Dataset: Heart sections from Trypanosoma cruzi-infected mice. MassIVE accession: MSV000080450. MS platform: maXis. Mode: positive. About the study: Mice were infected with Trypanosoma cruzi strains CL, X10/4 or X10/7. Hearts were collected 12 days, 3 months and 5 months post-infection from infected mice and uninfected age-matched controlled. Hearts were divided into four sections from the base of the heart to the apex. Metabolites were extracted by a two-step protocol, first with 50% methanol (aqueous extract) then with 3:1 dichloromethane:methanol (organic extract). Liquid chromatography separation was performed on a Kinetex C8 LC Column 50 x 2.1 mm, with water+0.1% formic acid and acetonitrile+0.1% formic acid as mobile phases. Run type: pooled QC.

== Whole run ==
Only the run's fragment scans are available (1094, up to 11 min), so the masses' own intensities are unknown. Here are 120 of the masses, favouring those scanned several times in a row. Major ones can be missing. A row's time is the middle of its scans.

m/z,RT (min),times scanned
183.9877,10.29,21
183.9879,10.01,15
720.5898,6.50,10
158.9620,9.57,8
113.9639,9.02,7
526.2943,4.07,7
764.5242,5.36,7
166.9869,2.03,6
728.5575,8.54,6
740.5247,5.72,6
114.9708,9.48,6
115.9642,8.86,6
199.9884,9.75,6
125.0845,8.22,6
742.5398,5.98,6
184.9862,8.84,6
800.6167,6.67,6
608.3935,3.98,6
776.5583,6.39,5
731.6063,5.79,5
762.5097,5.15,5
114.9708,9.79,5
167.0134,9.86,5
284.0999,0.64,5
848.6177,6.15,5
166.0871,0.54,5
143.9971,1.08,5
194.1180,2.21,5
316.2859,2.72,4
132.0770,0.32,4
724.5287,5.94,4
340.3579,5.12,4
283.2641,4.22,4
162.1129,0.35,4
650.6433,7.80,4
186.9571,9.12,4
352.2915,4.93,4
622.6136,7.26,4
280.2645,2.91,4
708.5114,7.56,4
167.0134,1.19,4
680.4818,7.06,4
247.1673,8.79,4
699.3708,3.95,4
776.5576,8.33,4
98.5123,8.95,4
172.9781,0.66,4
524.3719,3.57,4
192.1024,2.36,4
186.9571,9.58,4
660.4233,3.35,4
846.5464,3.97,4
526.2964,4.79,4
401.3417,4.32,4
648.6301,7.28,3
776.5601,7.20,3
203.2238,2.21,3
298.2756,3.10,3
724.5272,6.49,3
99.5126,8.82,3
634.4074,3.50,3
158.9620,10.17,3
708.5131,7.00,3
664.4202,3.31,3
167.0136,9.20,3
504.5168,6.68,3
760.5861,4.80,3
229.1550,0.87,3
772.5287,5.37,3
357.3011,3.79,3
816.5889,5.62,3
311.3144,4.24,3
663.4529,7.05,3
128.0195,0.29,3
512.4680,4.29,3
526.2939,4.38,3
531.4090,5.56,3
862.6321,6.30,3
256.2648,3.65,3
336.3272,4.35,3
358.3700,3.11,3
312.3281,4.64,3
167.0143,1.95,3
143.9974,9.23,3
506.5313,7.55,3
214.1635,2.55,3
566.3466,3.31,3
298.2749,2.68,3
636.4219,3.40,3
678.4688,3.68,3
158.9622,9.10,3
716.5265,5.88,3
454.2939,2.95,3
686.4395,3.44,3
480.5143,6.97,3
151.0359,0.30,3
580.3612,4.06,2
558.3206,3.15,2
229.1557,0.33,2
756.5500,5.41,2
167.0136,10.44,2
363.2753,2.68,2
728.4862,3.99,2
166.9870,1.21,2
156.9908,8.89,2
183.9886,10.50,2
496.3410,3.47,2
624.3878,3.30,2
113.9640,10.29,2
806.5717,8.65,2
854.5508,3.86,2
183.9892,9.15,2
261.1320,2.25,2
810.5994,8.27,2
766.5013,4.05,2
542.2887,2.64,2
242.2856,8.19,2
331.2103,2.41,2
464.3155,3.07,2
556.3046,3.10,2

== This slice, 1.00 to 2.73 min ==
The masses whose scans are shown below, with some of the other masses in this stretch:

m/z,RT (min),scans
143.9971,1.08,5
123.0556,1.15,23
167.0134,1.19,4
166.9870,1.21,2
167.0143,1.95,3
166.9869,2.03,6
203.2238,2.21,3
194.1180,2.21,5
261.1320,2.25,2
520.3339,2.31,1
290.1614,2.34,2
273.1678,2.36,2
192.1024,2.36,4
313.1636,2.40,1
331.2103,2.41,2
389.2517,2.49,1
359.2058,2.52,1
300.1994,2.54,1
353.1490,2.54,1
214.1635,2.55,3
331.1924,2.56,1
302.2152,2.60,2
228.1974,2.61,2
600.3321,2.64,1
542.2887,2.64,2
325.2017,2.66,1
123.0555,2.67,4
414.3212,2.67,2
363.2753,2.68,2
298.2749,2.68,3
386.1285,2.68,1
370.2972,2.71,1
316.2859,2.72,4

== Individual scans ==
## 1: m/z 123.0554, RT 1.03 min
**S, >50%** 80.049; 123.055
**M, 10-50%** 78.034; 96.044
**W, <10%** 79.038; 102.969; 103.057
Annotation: [M+H]+ of C6H6N2O, probably Nicotinamide, NC(=O)c1cccnc1. Class: Pyridines and derivatives.
Peaks:
123.055 = C6H7N2O+ precursor
96.044 = C5H6NO+ (HCN lost)
80.049 = C5H6N+ (HNCO lost)
78.034 = C5H4N+ (CH3NO lost)
Possible structures for C6H6N2O [M+H]+ (probability):
Nicotinamide, NC(=O)c1cccnc1 (0.90)
something else (0.10)

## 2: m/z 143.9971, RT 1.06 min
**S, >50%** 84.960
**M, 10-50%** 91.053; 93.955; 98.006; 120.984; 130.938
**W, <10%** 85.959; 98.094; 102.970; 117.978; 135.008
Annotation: Likely inorganic or metal-containing ion.

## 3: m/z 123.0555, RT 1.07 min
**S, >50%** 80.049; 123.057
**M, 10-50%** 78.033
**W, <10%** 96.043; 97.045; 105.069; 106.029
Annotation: [M+H]+ of C6H6N2O, probably Nicotinamide, NC(=O)c1cccnc1. Class: Pyridines and derivatives.
Peaks:
123.057 = C6H7N2O+ precursor
106.029 = C6H4NO+ (NH3 lost)
96.043 = C5H6NO+ (HCN lost)
80.049 = C5H6N+ (HNCO lost)
78.033 = C5H4N+ (CH3NO lost)
Possible structures for C6H6N2O [M+H]+ (probability):
Nicotinamide, NC(=O)c1cccnc1 (0.90)
something else (0.10)

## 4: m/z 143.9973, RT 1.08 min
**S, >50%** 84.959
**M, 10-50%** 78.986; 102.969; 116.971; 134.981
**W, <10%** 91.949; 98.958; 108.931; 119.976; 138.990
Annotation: Likely inorganic or metal-containing ion. A better scan would help confirm this.

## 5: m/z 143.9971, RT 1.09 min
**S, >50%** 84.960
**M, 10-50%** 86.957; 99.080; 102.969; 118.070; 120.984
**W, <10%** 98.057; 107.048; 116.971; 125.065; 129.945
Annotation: Likely inorganic or metal-containing ion.

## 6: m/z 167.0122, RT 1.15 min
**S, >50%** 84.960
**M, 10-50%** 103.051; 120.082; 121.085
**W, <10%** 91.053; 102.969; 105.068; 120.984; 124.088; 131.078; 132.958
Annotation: Likely inorganic or metal-containing ion.

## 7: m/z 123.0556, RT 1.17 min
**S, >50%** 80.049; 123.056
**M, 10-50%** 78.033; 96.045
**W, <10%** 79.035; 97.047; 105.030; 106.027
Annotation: [M+H]+ of C6H6N2O, probably Nicotinamide, NC(=O)c1cccnc1. Class: Pyridines and derivatives.
Peaks:
123.056 = C6H7N2O+ precursor
96.045 = C5H6NO+ (HCN lost)
80.049 = C5H6N+ (HNCO lost)
78.033 = C5H4N+ (CH3NO lost)
Possible structures for C6H6N2O [M+H]+ (probability):
Nicotinamide, NC(=O)c1cccnc1 (0.90)
something else (0.10)

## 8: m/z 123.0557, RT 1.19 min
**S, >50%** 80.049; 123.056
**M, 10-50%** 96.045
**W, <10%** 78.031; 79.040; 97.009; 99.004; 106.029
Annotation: [M+H]+ of C6H6N2O, probably Nicotinamide, NC(=O)c1cccnc1. Class: Pyridines and derivatives. A better scan would help confirm this.
Peaks:
123.056 = C6H7N2O+ precursor
96.045 = C5H6NO+ (HCN lost)
80.049 = C5H6N+ (HNCO lost)
Possible structures for C6H6N2O [M+H]+ (probability):
Nicotinamide, NC(=O)c1cccnc1 (0.81)
something else (0.19)

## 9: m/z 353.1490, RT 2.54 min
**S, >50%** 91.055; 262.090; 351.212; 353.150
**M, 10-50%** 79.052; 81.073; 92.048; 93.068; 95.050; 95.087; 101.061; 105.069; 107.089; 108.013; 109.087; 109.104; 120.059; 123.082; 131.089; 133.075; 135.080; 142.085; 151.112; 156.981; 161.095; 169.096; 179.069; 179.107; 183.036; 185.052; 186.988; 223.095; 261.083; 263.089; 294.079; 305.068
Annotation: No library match. No formula scored well. By mass alone: 101.061 C5H9O2+, 95.087 C7H11+.

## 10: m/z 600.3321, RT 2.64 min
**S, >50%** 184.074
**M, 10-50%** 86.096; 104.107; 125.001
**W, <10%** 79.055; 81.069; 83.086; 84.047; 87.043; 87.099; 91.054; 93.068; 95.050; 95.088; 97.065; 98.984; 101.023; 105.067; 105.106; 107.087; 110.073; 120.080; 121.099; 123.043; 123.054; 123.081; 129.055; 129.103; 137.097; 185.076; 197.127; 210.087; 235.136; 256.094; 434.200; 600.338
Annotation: Ion formula C30H51NO9P+; adduct and structure open. Class: Glycerophospholipids.
Peaks:
137.097 = C9H13O+
123.081 = C8H11O+
120.080 = C8H10N+
104.107 = C5H14NO+
98.984 = H4O4P+
97.065 = C6H9O+
91.054 = C7H7+
86.096 = C5H12N+
81.069 = C6H9+

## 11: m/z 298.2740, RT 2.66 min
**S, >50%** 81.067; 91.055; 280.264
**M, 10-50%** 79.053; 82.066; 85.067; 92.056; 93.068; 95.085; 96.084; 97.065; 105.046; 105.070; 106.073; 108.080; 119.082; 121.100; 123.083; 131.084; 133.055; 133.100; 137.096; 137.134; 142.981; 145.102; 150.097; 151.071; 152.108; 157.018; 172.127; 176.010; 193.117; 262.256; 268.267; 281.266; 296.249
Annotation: Ion formula C18H36NO2+; adduct and structure open.

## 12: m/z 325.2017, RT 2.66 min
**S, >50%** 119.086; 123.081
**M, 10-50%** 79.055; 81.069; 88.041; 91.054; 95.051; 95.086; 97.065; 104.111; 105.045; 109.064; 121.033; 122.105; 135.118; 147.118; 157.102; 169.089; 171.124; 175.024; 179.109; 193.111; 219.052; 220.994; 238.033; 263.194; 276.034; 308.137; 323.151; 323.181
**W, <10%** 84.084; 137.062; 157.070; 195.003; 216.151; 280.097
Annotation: Ion C18H29O5+, likely [M+H]+ of C18H28O5; structure open. A better scan would help confirm this.
Peaks:
157.102 = C12H13+
147.118 = C11H15+
135.118 = C10H15+
123.081 = C8H11O+
119.086 = C9H11+
109.064 = C7H9O+
97.065 = C6H9O+
95.086 = C7H11+
95.051 = C6H7O+
91.054 = C7H7+
81.069 = C6H9+
79.055 = C6H7+

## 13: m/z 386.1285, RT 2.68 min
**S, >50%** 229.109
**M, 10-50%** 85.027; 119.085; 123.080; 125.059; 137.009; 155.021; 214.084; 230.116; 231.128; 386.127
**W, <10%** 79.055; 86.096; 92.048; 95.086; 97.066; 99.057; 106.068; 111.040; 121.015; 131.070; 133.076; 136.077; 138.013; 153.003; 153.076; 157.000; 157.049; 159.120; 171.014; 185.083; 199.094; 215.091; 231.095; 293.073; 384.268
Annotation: Ion C18H20N5O3S+, likely [M+H]+ of C18H19N5O3S; structure open.
Peaks:
386.127 = C18H20N5O3S+ precursor
231.095 = C13H15N2S+
230.116 = C14H16NO2+
215.091 = C11H11N4O+
155.021 = C4H3N4O3+
153.076 = C6H9N4O+
153.003 = C4HN4O3+
137.009 = C4HN4O2+
133.076 = C8H9N2+
131.070 = C6H11O3+
125.059 = C7H9O2+
123.080 = C8H11O+
121.015 = C4HN4O+
119.085 = C9H11+
106.068 = C4H12NS+
97.066 = C6H9O+
95.086 = C7H11+
92.048 = C6H6N+
86.096 = C5H12N+
85.027 = C4H5O2+
79.055 = C6H7+

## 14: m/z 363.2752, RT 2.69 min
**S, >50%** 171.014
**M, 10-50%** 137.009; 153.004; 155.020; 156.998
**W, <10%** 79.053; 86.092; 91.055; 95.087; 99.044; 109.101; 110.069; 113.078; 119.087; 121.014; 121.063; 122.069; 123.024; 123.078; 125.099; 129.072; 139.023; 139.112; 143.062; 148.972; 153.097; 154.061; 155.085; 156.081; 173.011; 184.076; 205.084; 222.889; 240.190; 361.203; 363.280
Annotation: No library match. No formula scored well. By mass alone: 95.087 C7H11+, 91.055 C7H7+.

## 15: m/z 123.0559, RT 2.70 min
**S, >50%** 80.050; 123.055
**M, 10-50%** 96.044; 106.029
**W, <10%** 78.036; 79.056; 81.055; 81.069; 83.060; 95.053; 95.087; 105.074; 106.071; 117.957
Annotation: [M+H]+ of C6H6N2O, probably Nicotinamide, NC(=O)c1cccnc1. Class: Pyridines and derivatives. A better scan would help confirm this.
Peaks:
123.055 = C6H7N2O+ precursor
106.029 = C6H4NO+ (NH3 lost)
96.044 = C5H6NO+ (HCN lost)
80.050 = C5H6N+ (HNCO lost)
Possible structures for C6H6N2O [M+H]+ (probability):
Nicotinamide, NC(=O)c1cccnc1 (0.83)
something else (0.17)

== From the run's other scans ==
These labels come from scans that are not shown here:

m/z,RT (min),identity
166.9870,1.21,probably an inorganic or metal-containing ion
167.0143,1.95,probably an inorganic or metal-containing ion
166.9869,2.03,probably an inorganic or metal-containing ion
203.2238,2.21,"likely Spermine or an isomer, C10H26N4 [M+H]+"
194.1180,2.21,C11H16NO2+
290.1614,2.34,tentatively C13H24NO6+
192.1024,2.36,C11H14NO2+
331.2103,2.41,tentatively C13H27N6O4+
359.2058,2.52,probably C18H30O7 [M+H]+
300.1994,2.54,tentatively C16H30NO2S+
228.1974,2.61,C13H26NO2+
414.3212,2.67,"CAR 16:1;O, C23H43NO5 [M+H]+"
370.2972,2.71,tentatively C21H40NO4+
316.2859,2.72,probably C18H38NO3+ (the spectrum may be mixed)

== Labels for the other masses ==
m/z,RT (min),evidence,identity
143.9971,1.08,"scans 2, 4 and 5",probably an inorganic or metal-containing ion
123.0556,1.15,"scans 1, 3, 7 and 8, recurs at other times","likely Nicotinamide, C6H6N2O [M+H]+ (perhaps background, or a peak's tail)"
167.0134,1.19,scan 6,probably an inorganic or metal-containing ion
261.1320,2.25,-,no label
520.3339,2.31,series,"probably a PEG-type polymer or detergent, one of a series 44.026 Da apart in neutral mass"
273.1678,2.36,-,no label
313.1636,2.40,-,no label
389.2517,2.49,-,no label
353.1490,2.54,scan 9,no label
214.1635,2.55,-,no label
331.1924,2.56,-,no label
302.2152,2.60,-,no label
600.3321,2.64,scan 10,C30H51NO9P+
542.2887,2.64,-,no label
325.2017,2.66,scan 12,probably C18H28O5 [M+H]+
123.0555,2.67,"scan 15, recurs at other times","likely Nicotinamide, C6H6N2O [M+H]+ (perhaps background, or a peak's tail)"
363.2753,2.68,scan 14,no label
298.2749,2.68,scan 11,probably C18H36NO2+
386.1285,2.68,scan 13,probably C18H19N5O3S [M+H]+